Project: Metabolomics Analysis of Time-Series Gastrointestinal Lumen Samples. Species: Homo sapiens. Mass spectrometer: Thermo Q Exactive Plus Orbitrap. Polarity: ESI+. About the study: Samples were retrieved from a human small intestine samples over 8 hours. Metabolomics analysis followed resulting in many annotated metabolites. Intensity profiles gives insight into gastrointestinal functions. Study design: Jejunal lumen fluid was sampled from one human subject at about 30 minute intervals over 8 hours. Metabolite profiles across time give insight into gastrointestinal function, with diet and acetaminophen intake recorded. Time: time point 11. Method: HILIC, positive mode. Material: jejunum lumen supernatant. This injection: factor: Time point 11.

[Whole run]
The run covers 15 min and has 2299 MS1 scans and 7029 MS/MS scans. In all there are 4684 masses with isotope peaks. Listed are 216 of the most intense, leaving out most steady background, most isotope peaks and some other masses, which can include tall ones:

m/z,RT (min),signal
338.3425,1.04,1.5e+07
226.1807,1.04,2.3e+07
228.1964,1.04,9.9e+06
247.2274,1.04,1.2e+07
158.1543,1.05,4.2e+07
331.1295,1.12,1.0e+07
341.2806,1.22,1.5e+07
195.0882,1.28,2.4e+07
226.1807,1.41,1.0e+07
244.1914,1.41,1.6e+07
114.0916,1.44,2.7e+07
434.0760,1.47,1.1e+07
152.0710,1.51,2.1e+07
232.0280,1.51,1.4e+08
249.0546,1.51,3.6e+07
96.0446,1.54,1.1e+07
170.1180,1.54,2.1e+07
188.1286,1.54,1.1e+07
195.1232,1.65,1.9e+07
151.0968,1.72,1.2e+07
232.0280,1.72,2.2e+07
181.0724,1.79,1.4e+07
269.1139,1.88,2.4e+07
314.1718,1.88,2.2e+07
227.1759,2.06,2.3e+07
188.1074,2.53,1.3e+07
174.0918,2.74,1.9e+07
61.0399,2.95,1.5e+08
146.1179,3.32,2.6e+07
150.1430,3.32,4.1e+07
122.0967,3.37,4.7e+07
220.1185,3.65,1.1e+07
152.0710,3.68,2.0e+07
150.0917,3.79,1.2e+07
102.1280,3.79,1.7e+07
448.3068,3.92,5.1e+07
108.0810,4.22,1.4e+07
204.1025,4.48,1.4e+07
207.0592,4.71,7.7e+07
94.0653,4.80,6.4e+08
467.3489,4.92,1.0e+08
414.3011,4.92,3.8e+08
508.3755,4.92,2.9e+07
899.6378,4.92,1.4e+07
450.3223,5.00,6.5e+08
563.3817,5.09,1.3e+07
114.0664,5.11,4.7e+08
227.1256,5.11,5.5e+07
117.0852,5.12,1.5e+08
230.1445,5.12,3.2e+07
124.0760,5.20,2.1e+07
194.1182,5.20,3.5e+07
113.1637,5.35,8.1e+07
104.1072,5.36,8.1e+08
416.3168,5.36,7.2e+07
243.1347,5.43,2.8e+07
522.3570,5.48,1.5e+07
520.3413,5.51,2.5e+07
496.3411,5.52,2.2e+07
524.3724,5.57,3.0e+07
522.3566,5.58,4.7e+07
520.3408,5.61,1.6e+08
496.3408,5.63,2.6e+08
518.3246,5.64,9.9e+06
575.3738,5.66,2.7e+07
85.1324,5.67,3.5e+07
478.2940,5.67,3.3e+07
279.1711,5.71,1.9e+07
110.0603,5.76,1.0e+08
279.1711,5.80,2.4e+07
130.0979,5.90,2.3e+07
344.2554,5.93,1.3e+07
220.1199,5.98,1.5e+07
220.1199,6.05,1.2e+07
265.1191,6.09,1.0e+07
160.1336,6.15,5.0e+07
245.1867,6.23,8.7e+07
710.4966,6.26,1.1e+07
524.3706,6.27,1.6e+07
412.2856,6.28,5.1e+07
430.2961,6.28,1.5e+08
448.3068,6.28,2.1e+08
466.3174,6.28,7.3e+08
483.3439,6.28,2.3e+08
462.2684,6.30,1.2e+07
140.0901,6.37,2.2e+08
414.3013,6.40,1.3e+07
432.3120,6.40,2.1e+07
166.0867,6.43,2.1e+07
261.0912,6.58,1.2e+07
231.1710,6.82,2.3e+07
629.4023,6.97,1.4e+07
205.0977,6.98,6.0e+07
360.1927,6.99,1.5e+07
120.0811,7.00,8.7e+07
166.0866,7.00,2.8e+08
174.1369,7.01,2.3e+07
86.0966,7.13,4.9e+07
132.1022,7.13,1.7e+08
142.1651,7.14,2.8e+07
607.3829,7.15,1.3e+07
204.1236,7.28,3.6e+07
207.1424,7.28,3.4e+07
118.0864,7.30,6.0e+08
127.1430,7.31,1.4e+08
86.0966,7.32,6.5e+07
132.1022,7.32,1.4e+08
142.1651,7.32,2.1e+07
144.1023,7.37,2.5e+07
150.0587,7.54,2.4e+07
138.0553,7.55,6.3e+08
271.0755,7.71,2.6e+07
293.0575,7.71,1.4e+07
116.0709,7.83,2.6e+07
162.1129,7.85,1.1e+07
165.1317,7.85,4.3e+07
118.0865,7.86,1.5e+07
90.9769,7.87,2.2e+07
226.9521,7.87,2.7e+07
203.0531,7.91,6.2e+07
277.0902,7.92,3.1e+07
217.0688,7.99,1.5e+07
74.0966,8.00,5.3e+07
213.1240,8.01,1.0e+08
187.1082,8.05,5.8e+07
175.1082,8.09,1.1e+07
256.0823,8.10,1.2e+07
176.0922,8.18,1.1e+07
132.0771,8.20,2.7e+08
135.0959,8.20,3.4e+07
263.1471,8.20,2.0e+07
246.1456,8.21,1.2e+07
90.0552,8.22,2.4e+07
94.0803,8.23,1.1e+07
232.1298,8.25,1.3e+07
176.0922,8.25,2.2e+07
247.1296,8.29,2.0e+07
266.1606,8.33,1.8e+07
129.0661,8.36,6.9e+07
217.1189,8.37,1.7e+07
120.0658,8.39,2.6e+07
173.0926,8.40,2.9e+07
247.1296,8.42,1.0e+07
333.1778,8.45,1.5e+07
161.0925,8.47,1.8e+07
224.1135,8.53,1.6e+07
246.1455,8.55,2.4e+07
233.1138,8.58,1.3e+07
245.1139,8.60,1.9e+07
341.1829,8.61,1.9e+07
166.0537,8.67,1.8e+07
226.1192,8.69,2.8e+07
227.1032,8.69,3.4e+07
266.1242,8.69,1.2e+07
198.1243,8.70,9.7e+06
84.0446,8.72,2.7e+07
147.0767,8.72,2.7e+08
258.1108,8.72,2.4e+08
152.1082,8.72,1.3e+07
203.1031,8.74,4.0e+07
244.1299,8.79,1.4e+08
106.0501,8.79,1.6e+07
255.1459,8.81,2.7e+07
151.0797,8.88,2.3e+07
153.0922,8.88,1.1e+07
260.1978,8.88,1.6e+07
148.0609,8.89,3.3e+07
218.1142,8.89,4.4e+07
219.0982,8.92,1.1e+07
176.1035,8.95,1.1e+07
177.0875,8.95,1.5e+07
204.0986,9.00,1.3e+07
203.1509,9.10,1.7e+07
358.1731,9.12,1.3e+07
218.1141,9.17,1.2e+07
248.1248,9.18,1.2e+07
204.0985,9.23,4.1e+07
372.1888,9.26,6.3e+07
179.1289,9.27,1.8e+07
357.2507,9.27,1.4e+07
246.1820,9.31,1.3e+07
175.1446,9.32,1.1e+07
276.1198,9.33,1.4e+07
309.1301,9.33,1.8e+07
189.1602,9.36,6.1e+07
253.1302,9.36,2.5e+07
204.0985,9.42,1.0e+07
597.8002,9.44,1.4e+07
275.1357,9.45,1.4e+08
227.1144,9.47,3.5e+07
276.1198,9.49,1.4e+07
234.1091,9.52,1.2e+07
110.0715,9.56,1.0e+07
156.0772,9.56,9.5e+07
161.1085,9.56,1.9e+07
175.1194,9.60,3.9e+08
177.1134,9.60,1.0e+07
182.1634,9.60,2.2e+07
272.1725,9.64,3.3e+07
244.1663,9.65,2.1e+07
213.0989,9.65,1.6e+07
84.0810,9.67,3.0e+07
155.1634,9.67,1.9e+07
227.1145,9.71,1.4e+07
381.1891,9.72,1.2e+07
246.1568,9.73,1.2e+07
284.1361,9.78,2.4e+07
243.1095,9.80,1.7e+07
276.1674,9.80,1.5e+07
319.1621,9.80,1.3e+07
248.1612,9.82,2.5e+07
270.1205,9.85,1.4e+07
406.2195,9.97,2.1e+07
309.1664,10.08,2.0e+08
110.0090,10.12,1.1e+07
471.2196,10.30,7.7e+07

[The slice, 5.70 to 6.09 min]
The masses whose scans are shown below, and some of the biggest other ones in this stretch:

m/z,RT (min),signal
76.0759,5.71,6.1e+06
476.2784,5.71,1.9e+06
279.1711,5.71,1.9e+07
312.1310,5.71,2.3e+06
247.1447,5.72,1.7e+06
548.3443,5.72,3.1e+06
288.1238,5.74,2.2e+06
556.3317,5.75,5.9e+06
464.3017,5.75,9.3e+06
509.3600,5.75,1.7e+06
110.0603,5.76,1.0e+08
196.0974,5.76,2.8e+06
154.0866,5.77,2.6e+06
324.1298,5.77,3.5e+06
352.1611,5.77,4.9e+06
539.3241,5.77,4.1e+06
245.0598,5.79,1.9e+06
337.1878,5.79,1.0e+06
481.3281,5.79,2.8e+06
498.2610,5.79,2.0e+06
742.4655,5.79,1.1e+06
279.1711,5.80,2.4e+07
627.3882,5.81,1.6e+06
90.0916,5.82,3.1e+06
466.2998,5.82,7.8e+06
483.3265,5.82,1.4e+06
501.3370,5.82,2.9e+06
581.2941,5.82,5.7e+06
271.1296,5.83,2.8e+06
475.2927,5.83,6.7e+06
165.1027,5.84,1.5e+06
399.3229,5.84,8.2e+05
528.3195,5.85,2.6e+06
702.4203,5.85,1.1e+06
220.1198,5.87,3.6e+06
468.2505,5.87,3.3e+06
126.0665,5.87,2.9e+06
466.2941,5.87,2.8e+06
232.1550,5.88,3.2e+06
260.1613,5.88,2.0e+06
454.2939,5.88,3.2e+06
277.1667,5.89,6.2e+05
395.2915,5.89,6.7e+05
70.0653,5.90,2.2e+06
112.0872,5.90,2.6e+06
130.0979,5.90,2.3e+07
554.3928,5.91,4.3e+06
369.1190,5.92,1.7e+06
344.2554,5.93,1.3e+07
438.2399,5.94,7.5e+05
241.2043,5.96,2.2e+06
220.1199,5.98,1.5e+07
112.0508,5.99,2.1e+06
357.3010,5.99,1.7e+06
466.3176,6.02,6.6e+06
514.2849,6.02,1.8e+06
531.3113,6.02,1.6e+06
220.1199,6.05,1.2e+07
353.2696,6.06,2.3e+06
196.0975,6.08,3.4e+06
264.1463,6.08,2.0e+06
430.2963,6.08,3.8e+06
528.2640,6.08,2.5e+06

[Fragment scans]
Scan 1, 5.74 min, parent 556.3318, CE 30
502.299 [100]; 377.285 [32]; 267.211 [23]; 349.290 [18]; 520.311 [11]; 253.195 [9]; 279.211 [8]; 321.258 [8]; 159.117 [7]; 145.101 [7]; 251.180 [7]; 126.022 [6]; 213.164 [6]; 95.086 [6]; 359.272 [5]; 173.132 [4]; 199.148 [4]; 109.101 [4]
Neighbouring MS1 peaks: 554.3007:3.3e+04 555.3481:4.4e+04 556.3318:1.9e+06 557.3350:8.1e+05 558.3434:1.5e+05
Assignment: Likely formula C29H49NO7S ([M+H]+, ion C29H50NO7S+). Likely class: Steroids and steroid derivatives.
Annotated peaks:
  m/z 95.086 C7H11+
  m/z 109.101 C8H13+
  m/z 126.022 C2H8NO3S+
  m/z 145.101 C11H13+
  m/z 159.117 C12H15+
  m/z 173.132 C13H17+
  m/z 199.148 C15H19+
  m/z 213.164 C16H21+
  m/z 251.180 C19H23+
  m/z 253.195 C19H25+
  m/z 267.211 C20H27+
  m/z 279.211 C21H27+
  m/z 349.290 C26H37+
  m/z 377.285 C27H37O+
  m/z 502.299 C29H44NO4S+ (loss of 3 H2O)
  m/z 520.311 C29H46NO5S+ (loss of 2 H2O)

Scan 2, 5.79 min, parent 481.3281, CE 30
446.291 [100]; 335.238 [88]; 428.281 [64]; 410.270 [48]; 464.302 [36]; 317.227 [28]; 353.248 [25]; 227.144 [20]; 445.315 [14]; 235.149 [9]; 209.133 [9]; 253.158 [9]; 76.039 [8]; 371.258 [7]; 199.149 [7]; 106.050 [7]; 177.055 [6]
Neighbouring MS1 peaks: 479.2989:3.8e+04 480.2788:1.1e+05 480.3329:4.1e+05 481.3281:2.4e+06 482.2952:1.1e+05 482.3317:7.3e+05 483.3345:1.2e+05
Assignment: Tentatively 7-oxo-glycodeoxycholate, CC(CCC(=O)NCC(=O)O)C1CCC2C3C(=O)CC4CC(O)CCC4(C)C3CC(O)C12C (C26H41NO6, [M+NH4]+). Likely class: Steroids and steroid derivatives.
Annotated peaks:
  m/z 76.039 C2H6NO2+
  m/z 106.050 C3H8NO3+
  m/z 177.055 C10H9O3+
  m/z 199.149 C15H19+
  m/z 209.133 C16H17+
  m/z 227.144 C16H19O+
  m/z 235.149 C18H19+
  m/z 253.158 C18H21O+
  m/z 317.227 C24H29+
  m/z 335.238 C24H31O+
  m/z 353.248 C24H33O2+
  m/z 410.270 C26H36NO3+
  m/z 428.281 C26H38NO4+ (loss of 2 H2O + NH3)
  m/z 446.291 C26H40NO5+ (loss of H2O + NH3)
  m/z 464.302 C26H42NO6+ (loss of NH3)
Structure candidates for C26H41NO6 [M+NH4]+, most likely first:
  7-oxo-glycodeoxycholate, CC(CCC(=O)NCC(=O)O)C1CCC2C3C(=O)CC4CC(O)CCC4(C)C3CC(O)C12C (0.60)
  none of these (0.40)

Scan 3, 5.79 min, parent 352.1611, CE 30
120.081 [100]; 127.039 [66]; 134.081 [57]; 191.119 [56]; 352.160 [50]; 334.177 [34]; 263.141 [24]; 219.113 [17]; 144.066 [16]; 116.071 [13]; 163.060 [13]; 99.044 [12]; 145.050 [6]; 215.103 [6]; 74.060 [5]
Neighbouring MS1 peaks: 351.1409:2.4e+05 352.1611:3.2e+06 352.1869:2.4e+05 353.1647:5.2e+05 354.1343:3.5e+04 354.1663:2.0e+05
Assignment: Composition C14H26NO9+; not identified further. A better scan would help confirm this.
Annotated peaks:
  m/z 74.060 C3H8NO+
  m/z 99.044 C5H7O2+
  m/z 116.071 C5H10NO2+
  m/z 120.081 C8H10N+
  m/z 127.039 C6H7O3+
  m/z 134.081 C5H12NO3+
  m/z 144.066 C6H10NO3+
  m/z 145.050 C6H9O4+
  m/z 163.060 C6H11O5+
  m/z 352.160 C14H26NO9+ precursor

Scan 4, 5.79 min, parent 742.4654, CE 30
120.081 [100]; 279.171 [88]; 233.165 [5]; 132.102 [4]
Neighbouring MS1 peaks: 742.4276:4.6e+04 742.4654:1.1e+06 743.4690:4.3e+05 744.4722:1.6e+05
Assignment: Fragments with one fitting formula: 120.081 C8H10N+. Often a marker: 120.081 (phenylalanine immonium); isomers are possible. Formula candidates: C41H64N3O9+ 0.43.

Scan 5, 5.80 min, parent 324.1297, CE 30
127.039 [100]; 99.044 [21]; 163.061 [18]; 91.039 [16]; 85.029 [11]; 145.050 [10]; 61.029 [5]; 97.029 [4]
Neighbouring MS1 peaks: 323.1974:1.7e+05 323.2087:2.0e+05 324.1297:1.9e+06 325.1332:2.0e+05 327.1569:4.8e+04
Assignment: Likely formula C12H18O9 ([M+NH4]+, ion C12H22NO9+).
Annotated peaks:
  m/z 61.029 C2H5O2+
  m/z 85.029 C4H5O2+
  m/z 91.039 C3H7O3+
  m/z 97.029 C5H5O2+
  m/z 99.044 C5H7O2+
  m/z 127.039 C6H7O3+
  m/z 145.050 C6H9O4+
  m/z 163.061 C6H11O5+

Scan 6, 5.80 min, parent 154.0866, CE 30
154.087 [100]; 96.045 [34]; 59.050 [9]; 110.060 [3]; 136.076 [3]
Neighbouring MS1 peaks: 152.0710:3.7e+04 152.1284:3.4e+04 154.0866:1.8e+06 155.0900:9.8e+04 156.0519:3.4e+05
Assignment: Composition C8H12NO2+; not identified further.
Annotated peaks:
  m/z 59.050 C3H7O+ (loss of C5H5NO)
  m/z 96.045 C5H6NO+ (loss of C3H6O)
  m/z 110.060 C6H8NO+ (loss of C2H4O)
  m/z 136.076 C8H10NO+ (loss of H2O)
  m/z 154.087 C8H12NO2+ precursor

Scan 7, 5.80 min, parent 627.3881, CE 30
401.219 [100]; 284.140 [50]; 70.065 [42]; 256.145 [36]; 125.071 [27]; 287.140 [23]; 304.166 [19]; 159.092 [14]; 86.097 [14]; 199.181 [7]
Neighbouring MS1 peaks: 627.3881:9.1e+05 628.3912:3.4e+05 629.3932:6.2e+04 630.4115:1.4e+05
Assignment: Likely formula C33H50N6O6 ([M+H]+, ion C33H51N6O6+). Likely class: Polypeptides.
Annotated peaks:
  m/z 70.065 C4H8N+
  m/z 86.097 C5H12N+
  m/z 125.071 C6H9N2O+
  m/z 159.092 C10H11N2+
  m/z 199.181 C11H23N2O+
  m/z 256.145 C15H18N3O+
  m/z 284.140 C16H18N3O2+
  m/z 287.140 C16H19N2O3+
  m/z 304.166 C16H22N3O3+
  m/z 401.219 C21H29N4O4+
Structure candidates for C33H50N6O6 [M+H]+, most likely first:
  CCC(C)C(N)C(=O)NC(C(=O)N1CCCC1C(=O)NC(Cc1c[nH]c2ccccc12)C(=O)NC(C(=O)O)C(C)C)C(C)CC (in silico) (0.08)
  CCC(C)C(NC(=O)C(N)CC(C)C)C(=O)N1CCCC1C(=O)NC(Cc1c[nH]c2ccccc12)C(=O)NC(C(=O)O)C(C)C (in silico) (0.07)
  none of these (0.85)

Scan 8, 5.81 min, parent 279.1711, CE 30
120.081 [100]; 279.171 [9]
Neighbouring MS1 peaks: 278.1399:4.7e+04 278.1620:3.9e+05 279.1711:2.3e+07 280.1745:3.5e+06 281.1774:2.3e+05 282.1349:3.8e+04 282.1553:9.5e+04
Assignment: Composition C15H23N2O3+; not identified further. Likely class: Carboxylic acids and derivatives.
Annotated peaks:
  m/z 120.081 C8H10N+
  m/z 279.171 C15H23N2O3+ precursor

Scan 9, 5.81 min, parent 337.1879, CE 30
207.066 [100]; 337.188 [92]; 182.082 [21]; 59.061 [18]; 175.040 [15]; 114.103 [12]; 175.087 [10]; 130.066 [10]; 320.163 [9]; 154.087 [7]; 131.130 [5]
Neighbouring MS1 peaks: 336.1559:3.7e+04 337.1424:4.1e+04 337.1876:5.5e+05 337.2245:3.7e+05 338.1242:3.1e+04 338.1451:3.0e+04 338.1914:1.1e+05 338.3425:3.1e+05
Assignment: Likely Sinapoylagmatine, COc1cc(C=CC(=O)NCCCCN=C(N)N)cc(OC)c1O or a close isomer (C16H24N4O4, [M+H]+). Likely class: Cinnamic acids and derivatives.
Annotated peaks:
  m/z 59.061 C2H7N2+
  m/z 114.103 C5H12N3+
  m/z 130.066 C9H8N+
  m/z 131.130 C5H15N4+
  m/z 154.087 C8H12NO2+
  m/z 175.040 C10H7O3+
  m/z 175.087 C10H11N2O+
  m/z 182.082 C9H12NO3+
  m/z 207.066 C11H11O4+
  m/z 337.188 C16H25N4O4+ precursor
Structure candidates for C16H24N4O4 [M+H]+, most likely first:
  Sinapoylagmatine, COc1cc(C=CC(=O)NCCCCN=C(N)N)cc(OC)c1O (0.47)
  none of these (0.53)

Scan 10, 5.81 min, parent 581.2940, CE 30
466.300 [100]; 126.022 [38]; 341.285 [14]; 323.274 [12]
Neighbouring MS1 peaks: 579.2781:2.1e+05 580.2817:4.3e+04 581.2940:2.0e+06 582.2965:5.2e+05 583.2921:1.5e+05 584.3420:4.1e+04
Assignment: Composition C26H49N2O8S2+; not identified further.

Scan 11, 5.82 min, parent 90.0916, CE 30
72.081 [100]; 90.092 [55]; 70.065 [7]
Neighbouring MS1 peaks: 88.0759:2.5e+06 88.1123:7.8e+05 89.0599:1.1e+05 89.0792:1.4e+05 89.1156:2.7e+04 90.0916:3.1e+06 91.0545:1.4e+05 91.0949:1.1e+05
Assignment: Likely Dimethylethanolamine, CN(C)CCO (C4H11NO, [M+H]+). Likely class: Organonitrogen compounds.
Annotated peaks:
  m/z 72.081 C4H10N+ (loss of H2O)
  m/z 90.092 C4H12NO+ precursor
Structure candidates for C4H11NO [M+H]+, most likely first:
  Dimethylethanolamine, CN(C)CCO (0.77)
  none of these (0.23)

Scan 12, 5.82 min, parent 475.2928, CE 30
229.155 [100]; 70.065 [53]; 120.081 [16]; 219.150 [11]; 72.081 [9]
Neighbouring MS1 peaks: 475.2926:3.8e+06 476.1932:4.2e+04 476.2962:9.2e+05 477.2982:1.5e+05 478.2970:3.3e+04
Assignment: Composition C25H39N4O5+; not identified further. Likely class: Polypeptides.
Annotated peaks:
  m/z 70.065 C4H8N+
  m/z 72.081 C4H10N+
  m/z 120.081 C8H10N+
  m/z 219.150 C13H19N2O+
  m/z 229.155 C11H21N2O3+

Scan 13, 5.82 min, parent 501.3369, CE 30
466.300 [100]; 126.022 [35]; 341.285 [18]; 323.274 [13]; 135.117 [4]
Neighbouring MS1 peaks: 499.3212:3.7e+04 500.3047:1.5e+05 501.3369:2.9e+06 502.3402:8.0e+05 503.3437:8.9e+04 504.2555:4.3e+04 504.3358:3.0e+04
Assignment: [M+NH4]+ of C26H45NO5S: Taurolithocholic acid, CC(CCC(=O)NCCS(=O)(=O)O)C1CCC2C3CCC4CC(O)CCC4(C)C3CCC12C, or an isomer much like it. Likely class: Steroids and steroid derivatives.
Annotated peaks:
  m/z 126.022 C2H8NO3S+
  m/z 135.117 C10H15+
  m/z 323.274 C24H35+
  m/z 341.285 C24H37O+
  m/z 466.300 C26H44NO4S+ (loss of H2O + NH3)
Structure candidates for C26H45NO5S [M+NH4]+, most likely first:
  Taurolithocholic acid, CC(CCC(=O)NCCS(=O)(=O)O)C1CCC2C3CCC4CC(O)CCC4(C)C3CCC12C (0.36)
  none of these (0.64)

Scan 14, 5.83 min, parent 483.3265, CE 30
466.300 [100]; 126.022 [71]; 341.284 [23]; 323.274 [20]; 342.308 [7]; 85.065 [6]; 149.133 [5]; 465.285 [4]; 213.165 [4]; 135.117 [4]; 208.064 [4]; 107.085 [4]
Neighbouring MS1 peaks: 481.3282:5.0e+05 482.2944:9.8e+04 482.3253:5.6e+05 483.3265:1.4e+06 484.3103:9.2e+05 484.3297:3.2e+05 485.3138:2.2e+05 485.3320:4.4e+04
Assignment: Likely formula C26H46N2O4S ([M+H]+, ion C26H47N2O4S+). Likely class: Steroids and steroid derivatives.
Annotated peaks:
  m/z 85.065 C5H9O+
  m/z 107.085 C8H11+
  m/z 126.022 C2H8NO3S+
  m/z 135.117 C10H15+
  m/z 149.133 C11H17+
  m/z 208.064 C7H14NO4S+
  m/z 213.165 C16H21+
  m/z 323.274 C24H35+
  m/z 341.284 C24H37O+
  m/z 466.300 C26H44NO4S+ (loss of NH3)
Structure candidates for C26H46N2O4S [M+H]+, most likely first:
  CC(CCC(=O)NCCS(=O)(=O)O)C1CCC2C3CCC4CC(N)CCC4(C)C3CCC12C (in silico) (0.13)
  none of these (0.87)

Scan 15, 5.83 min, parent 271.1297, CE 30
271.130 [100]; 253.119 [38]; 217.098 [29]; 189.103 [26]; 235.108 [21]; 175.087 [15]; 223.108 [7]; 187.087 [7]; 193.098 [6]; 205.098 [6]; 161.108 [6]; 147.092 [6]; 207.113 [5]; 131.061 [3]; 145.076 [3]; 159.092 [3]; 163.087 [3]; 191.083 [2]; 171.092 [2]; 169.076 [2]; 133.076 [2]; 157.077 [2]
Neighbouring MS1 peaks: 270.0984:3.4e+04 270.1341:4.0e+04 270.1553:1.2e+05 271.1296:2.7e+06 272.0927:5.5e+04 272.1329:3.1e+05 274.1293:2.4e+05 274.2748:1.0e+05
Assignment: Likely formula C12H18N2O5 ([M+H]+, ion C12H19N2O5+). Likely class: Diazines.
Annotated peaks:
  m/z 131.061 C8H7N2+
  m/z 133.076 C8H9N2+
  m/z 145.076 C9H9N2+
  m/z 147.092 C9H11N2+
  m/z 157.077 C10H9N2+
  m/z 159.092 C10H11N2+
  m/z 161.108 C10H13N2+
  m/z 163.087 C9H11N2O+
  m/z 169.076 C11H9N2+
  m/z 171.092 C11H11N2+
  m/z 175.087 C10H11N2O+
  m/z 187.087 C11H11N2O+
  m/z 189.103 C11H13N2O+
  m/z 191.083 C10H11N2O2+
  m/z 193.098 C10H13N2O2+ (loss of C2H6O3)
  m/z 205.098 C11H13N2O2+
  m/z 207.113 C11H15N2O2+ (loss of CH2O2 + H2O)
  m/z 217.098 C12H13N2O2+ (loss of 3 H2O)
  m/z 223.108 C11H15N2O3+ (loss of CH4O2)
  m/z 235.108 C12H15N2O3+ (loss of 2 H2O)
  m/z 253.119 C12H17N2O4+ (loss of H2O)
  m/z 271.130 C12H19N2O5+ precursor
Structure candidates for C12H18N2O5 [M+H]+, most likely first:
  OCC(O)C=Cc1cnc(CC(O)C(O)CO)cn1 (0.27)
  none of these (0.73)

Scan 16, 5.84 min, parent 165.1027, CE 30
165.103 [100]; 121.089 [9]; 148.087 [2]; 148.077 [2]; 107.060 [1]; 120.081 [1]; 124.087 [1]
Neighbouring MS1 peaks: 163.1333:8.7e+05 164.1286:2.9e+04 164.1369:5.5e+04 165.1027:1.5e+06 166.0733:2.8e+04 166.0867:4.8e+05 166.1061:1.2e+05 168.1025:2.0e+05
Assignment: Composition C9H13N2O+; not identified further.
Annotated peaks:
  m/z 107.060 C6H7N2+ (loss of C3H6O)
  m/z 120.081 C8H10N+ (loss of CH3NO)
  m/z 121.089 C8H11N+•
  m/z 148.077 C9H10NO+ (loss of NH3)
  m/z 165.103 C9H13N2O+ precursor

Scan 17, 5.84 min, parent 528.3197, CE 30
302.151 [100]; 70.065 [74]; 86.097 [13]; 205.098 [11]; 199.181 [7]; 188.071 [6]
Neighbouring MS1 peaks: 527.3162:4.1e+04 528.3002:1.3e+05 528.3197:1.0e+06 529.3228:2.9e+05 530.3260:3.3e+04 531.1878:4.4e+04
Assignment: Likely formula C28H41N5O5 ([M+H]+, ion C28H42N5O5+).
Annotated peaks:
  m/z 70.065 C4H8N+
  m/z 86.097 C5H12N+
  m/z 188.071 C11H10NO2+
  m/z 199.181 C11H23N2O+
  m/z 205.098 C11H13N2O2+
  m/z 302.151 C16H20N3O3+
Structure candidates for C28H41N5O5 [M+H]+, most likely first:
  CCC(C)C(NC(=O)C(N)CC(C)C)C(=O)N1CCCC1C(=O)NC(Cc1c[nH]c2ccccc12)C(=O)O (in silico) (0.07)
  CCC(C)C(N)C(=O)NC(C(=O)N1CCCC1C(=O)NC(Cc1c[nH]c2ccccc12)C(=O)O)C(C)CC (in silico) (0.04)
  none of these (0.89)

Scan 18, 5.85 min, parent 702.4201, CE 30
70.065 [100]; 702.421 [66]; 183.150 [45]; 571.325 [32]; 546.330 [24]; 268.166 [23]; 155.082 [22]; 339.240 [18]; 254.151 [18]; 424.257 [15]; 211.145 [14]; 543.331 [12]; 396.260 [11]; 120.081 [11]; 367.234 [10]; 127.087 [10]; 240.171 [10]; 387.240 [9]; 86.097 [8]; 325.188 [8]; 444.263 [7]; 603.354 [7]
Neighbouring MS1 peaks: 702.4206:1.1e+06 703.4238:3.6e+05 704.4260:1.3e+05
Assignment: Likely formula C35H55N7O8 ([M+H]+, ion C35H56N7O8+). Likely class: Polypeptides.
Annotated peaks:
  m/z 70.065 C4H8N+
  m/z 86.097 C5H12N+
  m/z 120.081 C8H10N+
  m/z 127.087 C6H11N2O+
  m/z 155.082 C7H11N2O2+
  m/z 183.150 C10H19N2O+
  m/z 211.145 C11H19N2O2+
  m/z 240.171 C12H22N3O2+
  m/z 254.151 C12H20N3O3+
  m/z 268.166 C13H22N3O3+
  m/z 325.188 C15H25N4O4+
  m/z 339.240 C17H31N4O3+
  m/z 367.234 C17H35O8+
  m/z 387.240 C21H31N4O3+
  m/z 396.260 C18H38NO8+
  m/z 424.257 C20H34N5O5+
  m/z 546.330 C28H44N5O6+
  m/z 571.325 C29H43N6O6+
  m/z 702.421 C35H56N7O8+ precursor

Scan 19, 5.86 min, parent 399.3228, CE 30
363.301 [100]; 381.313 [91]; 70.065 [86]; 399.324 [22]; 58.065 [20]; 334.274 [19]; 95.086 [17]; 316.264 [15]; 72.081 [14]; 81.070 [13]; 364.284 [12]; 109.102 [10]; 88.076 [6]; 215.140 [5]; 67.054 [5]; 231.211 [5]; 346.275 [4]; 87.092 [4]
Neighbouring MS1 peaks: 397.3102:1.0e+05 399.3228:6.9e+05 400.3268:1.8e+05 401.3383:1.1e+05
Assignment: Likely formula C22H42N2O4 ([M+H]+, ion C22H43N2O4+).
Annotated peaks:
  m/z 58.065 C3H8N+
  m/z 67.054 C5H7+
  m/z 70.065 C4H8N+
  m/z 72.081 C4H10N+
  m/z 81.070 C6H9+
  m/z 87.092 C4H11N2+
  m/z 88.076 C4H10NO+
  m/z 95.086 C7H11+
  m/z 109.102 C8H13+
  m/z 215.140 C10H19N2O3+
  m/z 316.264 C21H34NO+
  m/z 346.275 C22H36NO2+ (loss of 2 H2O + NH3)
  m/z 363.301 C22H39N2O2+ (loss of 2 H2O)
  m/z 381.313 C22H41N2O3+ (loss of H2O)
  m/z 399.324 C22H43N2O4+ precursor

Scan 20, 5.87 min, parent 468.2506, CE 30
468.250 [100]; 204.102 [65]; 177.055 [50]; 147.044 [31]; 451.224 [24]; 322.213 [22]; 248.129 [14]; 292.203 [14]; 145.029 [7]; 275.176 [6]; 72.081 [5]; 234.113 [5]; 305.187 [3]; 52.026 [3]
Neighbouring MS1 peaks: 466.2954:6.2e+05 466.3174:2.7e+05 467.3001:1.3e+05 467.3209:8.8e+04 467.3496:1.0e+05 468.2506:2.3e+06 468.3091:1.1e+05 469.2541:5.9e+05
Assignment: Composition C26H34N3O5+; not identified further. Likely class: Cinnamic acids and derivatives.
Annotated peaks:
  m/z 72.081 C4H10N+
  m/z 145.029 C9H5O2+
  m/z 147.044 C9H7O2+
  m/z 177.055 C10H9O3+
  m/z 204.102 C12H14NO2+
  m/z 234.113 C13H16NO3+
  m/z 248.129 C14H18NO3+
  m/z 275.176 C16H23N2O2+
  m/z 292.203 C16H26N3O2+
  m/z 305.187 C17H25N2O3+
  m/z 322.213 C17H28N3O3+
  m/z 451.224 C26H31N2O5+ (loss of NH3)
  m/z 468.250 C26H34N3O5+ precursor

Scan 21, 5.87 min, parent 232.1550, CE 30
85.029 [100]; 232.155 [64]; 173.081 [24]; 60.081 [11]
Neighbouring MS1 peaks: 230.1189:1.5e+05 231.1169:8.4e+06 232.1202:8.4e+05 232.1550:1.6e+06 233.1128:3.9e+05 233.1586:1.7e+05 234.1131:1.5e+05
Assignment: C11H22NO4, seen as [M]+: CAR 4:0. Branching and the place of the chain on the backbone are not determined. Class: acylcarnitine.
Annotated peaks:
  m/z 60.081 C3H10N+
  m/z 85.029 C4H5O2+
  m/z 173.081 C8H13O4+ (loss of C3H9N)
  m/z 232.155 C11H22NO4+ precursor

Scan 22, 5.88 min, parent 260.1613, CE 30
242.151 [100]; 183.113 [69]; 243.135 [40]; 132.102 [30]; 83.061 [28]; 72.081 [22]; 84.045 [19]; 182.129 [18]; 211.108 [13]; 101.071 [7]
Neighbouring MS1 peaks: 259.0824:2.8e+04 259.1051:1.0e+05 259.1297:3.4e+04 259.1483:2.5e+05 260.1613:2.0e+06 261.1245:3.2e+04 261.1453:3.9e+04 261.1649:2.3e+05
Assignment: Likely formula C11H21N3O4 ([M+H]+, ion C11H22N3O4+). Likely class: Carboxylic acids and derivatives.
Annotated peaks:
  m/z 72.081 C4H10N+
  m/z 83.061 C4H7N2+
  m/z 84.045 C4H6NO+
  m/z 101.071 C4H9N2O+
  m/z 132.102 C6H14NO2+
  m/z 182.129 C9H16N3O+ (loss of C2H6O3)
  m/z 183.113 C9H15N2O2+ (loss of C2H7NO2)
  m/z 211.108 C10H15N2O3+
  m/z 242.151 C11H20N3O3+ (loss of H2O)
  m/z 243.135 C11H19N2O4+ (loss of NH3)
Structure candidates for C11H21N3O4 [M+H]+, most likely first:
  COC(=O)C(NC(=O)C(N)CCC(N)=O)C(C)C (in silico) (0.12)
  none of these (0.88)

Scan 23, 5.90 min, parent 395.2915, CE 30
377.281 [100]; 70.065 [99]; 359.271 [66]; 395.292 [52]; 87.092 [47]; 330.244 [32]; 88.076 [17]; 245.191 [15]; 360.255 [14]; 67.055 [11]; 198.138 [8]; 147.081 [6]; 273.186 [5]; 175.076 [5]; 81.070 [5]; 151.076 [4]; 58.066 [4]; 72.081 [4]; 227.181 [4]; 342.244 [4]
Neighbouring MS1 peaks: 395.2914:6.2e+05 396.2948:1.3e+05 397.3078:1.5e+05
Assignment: Likely formula C22H38N2O4 ([M+H]+, ion C22H39N2O4+).
Annotated peaks:
  m/z 58.066 C3H8N+
  m/z 67.055 C5H7+
  m/z 70.065 C4H8N+
  m/z 72.081 C4H10N+
  m/z 81.070 C6H9+
  m/z 87.092 C4H11N2+
  m/z 88.076 C4H10NO+
  m/z 147.081 C10H11O+
  m/z 151.076 C9H11O2+
  m/z 175.076 C11H11O2+
  m/z 245.191 C17H25O+
  m/z 330.244 C21H32NO2+
  m/z 342.244 C22H32NO2+ (loss of 2 H2O + NH3)
  m/z 359.271 C22H35N2O2+ (loss of 2 H2O)
  m/z 360.255 C22H34NO3+ (loss of H2O + NH3)
  m/z 377.281 C22H37N2O3+ (loss of H2O)
  m/z 395.292 C22H39N2O4+ precursor

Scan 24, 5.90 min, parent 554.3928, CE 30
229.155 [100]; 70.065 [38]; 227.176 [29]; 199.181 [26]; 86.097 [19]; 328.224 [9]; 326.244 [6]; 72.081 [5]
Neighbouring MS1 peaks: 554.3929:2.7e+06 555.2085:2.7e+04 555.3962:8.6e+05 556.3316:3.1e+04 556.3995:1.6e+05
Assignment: Likely formula C28H51N5O6 ([M+H]+, ion C28H52N5O6+). Likely class: Polypeptides.
Annotated peaks:
  m/z 70.065 C4H8N+
  m/z 72.081 C4H10N+
  m/z 86.097 C5H12N+
  m/z 199.181 C11H23N2O+
  m/z 227.176 C12H23N2O2+
  m/z 229.155 C11H21N2O3+
  m/z 326.244 C17H32N3O3+
  m/z 328.224 C16H30N3O4+

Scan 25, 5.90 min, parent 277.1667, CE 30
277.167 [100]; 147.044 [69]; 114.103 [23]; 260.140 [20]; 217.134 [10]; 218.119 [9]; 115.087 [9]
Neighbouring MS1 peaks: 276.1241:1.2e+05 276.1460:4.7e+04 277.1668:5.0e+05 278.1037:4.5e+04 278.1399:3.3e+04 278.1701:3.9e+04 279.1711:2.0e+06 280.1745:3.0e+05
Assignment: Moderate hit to Coumaroyl agmatine, NC(N)=NCCCCNC(=O)C=Cc1ccc(O)cc1; C14H20N4O2 as [M+H]+. The formula is firmer than the structure. Class: Phenylpropanoids and polyketides > Cinnamic acids and derivatives.
Annotated peaks:
  m/z 114.103 C5H12N3+
  m/z 115.087 C5H11N2O+
  m/z 147.044 C9H7O2+
  m/z 217.134 C13H17N2O+ (loss of CH4N2O)
  m/z 218.119 C13H16NO2+ (loss of CH5N3)
  m/z 260.140 C14H18N3O2+ (loss of NH3)
  m/z 277.167 C14H21N4O2+ precursor

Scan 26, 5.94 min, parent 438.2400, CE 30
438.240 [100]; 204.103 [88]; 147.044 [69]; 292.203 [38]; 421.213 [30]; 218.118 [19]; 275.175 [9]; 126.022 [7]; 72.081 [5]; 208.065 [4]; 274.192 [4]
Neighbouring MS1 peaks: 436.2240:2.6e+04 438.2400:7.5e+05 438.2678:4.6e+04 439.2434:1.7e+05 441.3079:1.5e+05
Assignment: Tentatively Dicoumaroyl Spermidine, O=C(C=Cc1ccc(O)cc1)NCCCCNCCCNC(=O)C=Cc1ccc(O)cc1 (C25H31N3O4, [M+H]+).
Annotated peaks:
  m/z 72.081 C4H10N+
  m/z 147.044 C9H7O2+
  m/z 204.103 C12H14NO2+
  m/z 218.118 C13H16NO2+
  m/z 274.192 C16H24N3O+
  m/z 292.203 C16H26N3O2+
  m/z 421.213 C25H29N2O4+ (loss of NH3)
  m/z 438.240 C25H32N3O4+ precursor
Structure candidates for C25H31N3O4 [M+H]+, most likely first:
  Dicoumaroyl Spermidine, O=C(C=Cc1ccc(O)cc1)NCCCCNCCCNC(=O)C=Cc1ccc(O)cc1 (0.51)
  O=C1CC(c2ccc(O)cc2)NCCCN(C(=O)C=Cc2ccc(O)cc2)CCCCN1 (0.09)
  O=C1CC(c2ccc(O)cc2)NCCCCN(C(=O)C=Cc2ccc(O)cc2)CCCN1 (in silico) (0.03)
  none of these (0.37)

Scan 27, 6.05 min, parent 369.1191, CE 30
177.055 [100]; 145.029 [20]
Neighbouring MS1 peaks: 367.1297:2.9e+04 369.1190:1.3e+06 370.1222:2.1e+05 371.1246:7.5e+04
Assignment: Composition C17H21O9+; not identified further.
Annotated peaks:
  m/z 145.029 C9H5O2+
  m/z 177.055 C10H9O3+
Structure candidates for C17H20O9 [M+H]+, most likely first:
  Methyl chlorogenate, COC(=O)C1(O)CC(O)C(O)C(OC(=O)C=Cc2ccc(O)c(O)c2)C1 (0.11)
  3-O-Feruloylquinic acid, COc1cc(C=CC(=O)OC2CC(O)(C(=O)O)CC(O)C2O)ccc1O (0.11)
  none of these (0.78)

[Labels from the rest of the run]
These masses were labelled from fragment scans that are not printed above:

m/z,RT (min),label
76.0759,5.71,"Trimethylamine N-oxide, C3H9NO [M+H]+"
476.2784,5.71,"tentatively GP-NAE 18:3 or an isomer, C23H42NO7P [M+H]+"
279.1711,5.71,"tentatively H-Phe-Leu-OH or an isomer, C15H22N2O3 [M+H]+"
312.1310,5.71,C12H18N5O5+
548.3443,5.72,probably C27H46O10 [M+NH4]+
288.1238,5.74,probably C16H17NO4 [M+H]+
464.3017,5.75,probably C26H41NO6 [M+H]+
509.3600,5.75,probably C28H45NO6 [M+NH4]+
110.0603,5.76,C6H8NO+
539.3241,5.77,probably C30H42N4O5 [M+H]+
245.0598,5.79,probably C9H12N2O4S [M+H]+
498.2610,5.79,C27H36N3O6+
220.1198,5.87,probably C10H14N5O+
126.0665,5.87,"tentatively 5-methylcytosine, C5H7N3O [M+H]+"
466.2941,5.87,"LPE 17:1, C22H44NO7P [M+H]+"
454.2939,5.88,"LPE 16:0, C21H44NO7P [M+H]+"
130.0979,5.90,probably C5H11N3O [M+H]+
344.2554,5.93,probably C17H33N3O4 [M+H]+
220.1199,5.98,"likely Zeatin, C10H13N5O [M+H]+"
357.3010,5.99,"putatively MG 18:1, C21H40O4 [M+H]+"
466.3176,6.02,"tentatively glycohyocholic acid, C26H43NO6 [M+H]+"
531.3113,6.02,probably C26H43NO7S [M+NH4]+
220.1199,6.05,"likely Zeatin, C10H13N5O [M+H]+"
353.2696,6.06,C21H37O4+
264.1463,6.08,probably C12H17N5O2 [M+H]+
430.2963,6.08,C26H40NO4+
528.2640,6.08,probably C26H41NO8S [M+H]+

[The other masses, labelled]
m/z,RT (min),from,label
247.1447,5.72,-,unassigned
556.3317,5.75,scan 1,probably C29H49NO7S [M+H]+
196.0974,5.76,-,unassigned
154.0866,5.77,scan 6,C8H12NO2+
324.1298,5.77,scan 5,probably C12H18O9 [M+NH4]+
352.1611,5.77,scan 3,probably C14H26NO9+
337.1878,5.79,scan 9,"likely Sinapoylagmatine or an isomer, C16H24N4O4 [M+H]+"
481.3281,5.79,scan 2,"tentatively 7-oxo-glycodeoxycholate, C26H41NO6 [M+NH4]+"
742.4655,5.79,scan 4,unassigned
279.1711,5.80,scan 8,C15H23N2O3+
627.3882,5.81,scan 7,probably C33H50N6O6 [M+H]+
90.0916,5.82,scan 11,"likely Dimethylethanolamine, C4H11NO [M+H]+"
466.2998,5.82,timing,probably [M+H-H2O]+ of the molecule that gives 501.3370 (Taurolithocholic acid or an isomer)
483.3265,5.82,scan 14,probably C26H46N2O4S [M+H]+
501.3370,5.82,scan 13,"Taurolithocholic acid or an isomer, C26H45NO5S [M+NH4]+"
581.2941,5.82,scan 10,probably C26H49N2O8S2+
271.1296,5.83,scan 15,probably C12H18N2O5 [M+H]+
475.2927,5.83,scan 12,C25H39N4O5+
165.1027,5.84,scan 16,C9H13N2O+
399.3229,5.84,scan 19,probably C22H42N2O4 [M+H]+
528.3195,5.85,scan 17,probably C28H41N5O5 [M+H]+
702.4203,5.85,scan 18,probably C35H55N7O8 [M+H]+
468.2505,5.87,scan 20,C26H34N3O5+
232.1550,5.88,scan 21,"putatively CAR 4:0, C11H22NO4 [M]+"
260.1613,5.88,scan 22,probably C11H21N3O4 [M+H]+
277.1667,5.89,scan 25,"tentatively Coumaroyl agmatine or an isomer, C14H20N4O2 [M+H]+"
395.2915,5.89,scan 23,probably C22H38N2O4 [M+H]+
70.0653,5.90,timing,probably an in-source fragment of the molecule that gives 554.3928 (C28H51N5O6)
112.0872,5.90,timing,probably [M+H-H2O]+ of the molecule that gives 130.0979 (C5H11N3O)
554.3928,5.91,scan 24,probably C28H51N5O6 [M+H]+
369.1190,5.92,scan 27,C17H21O9+
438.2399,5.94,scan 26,"tentatively Dicoumaroyl Spermidine, C25H31N3O4 [M+H]+"
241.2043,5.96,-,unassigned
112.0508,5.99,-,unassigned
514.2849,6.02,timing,probably [M+H]+ of the molecule that gives 531.3113 (C26H43NO7S)
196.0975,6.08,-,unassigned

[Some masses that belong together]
- At 5.82 min, 2 masses probably come from one molecule, Taurolithocholic acid or an isomer (C26H45NO5S): 501.3370 [M+NH4]+ and 466.2998 [M+H-H2O]+.
- At 5.90 min, 2 masses probably come from one molecule, C5H11N3O: 130.0979 [M+H]+ and 112.0872 [M+H-H2O]+.
- At 5.91 min, 2 masses probably come from one molecule, C28H51N5O6: 554.3928 [M+H]+ and 70.0653 fragment.
- At 6.02 min, 2 masses probably come from one molecule, C26H43NO7S: 531.3113 [M+NH4]+ and 514.2849 [M+H]+.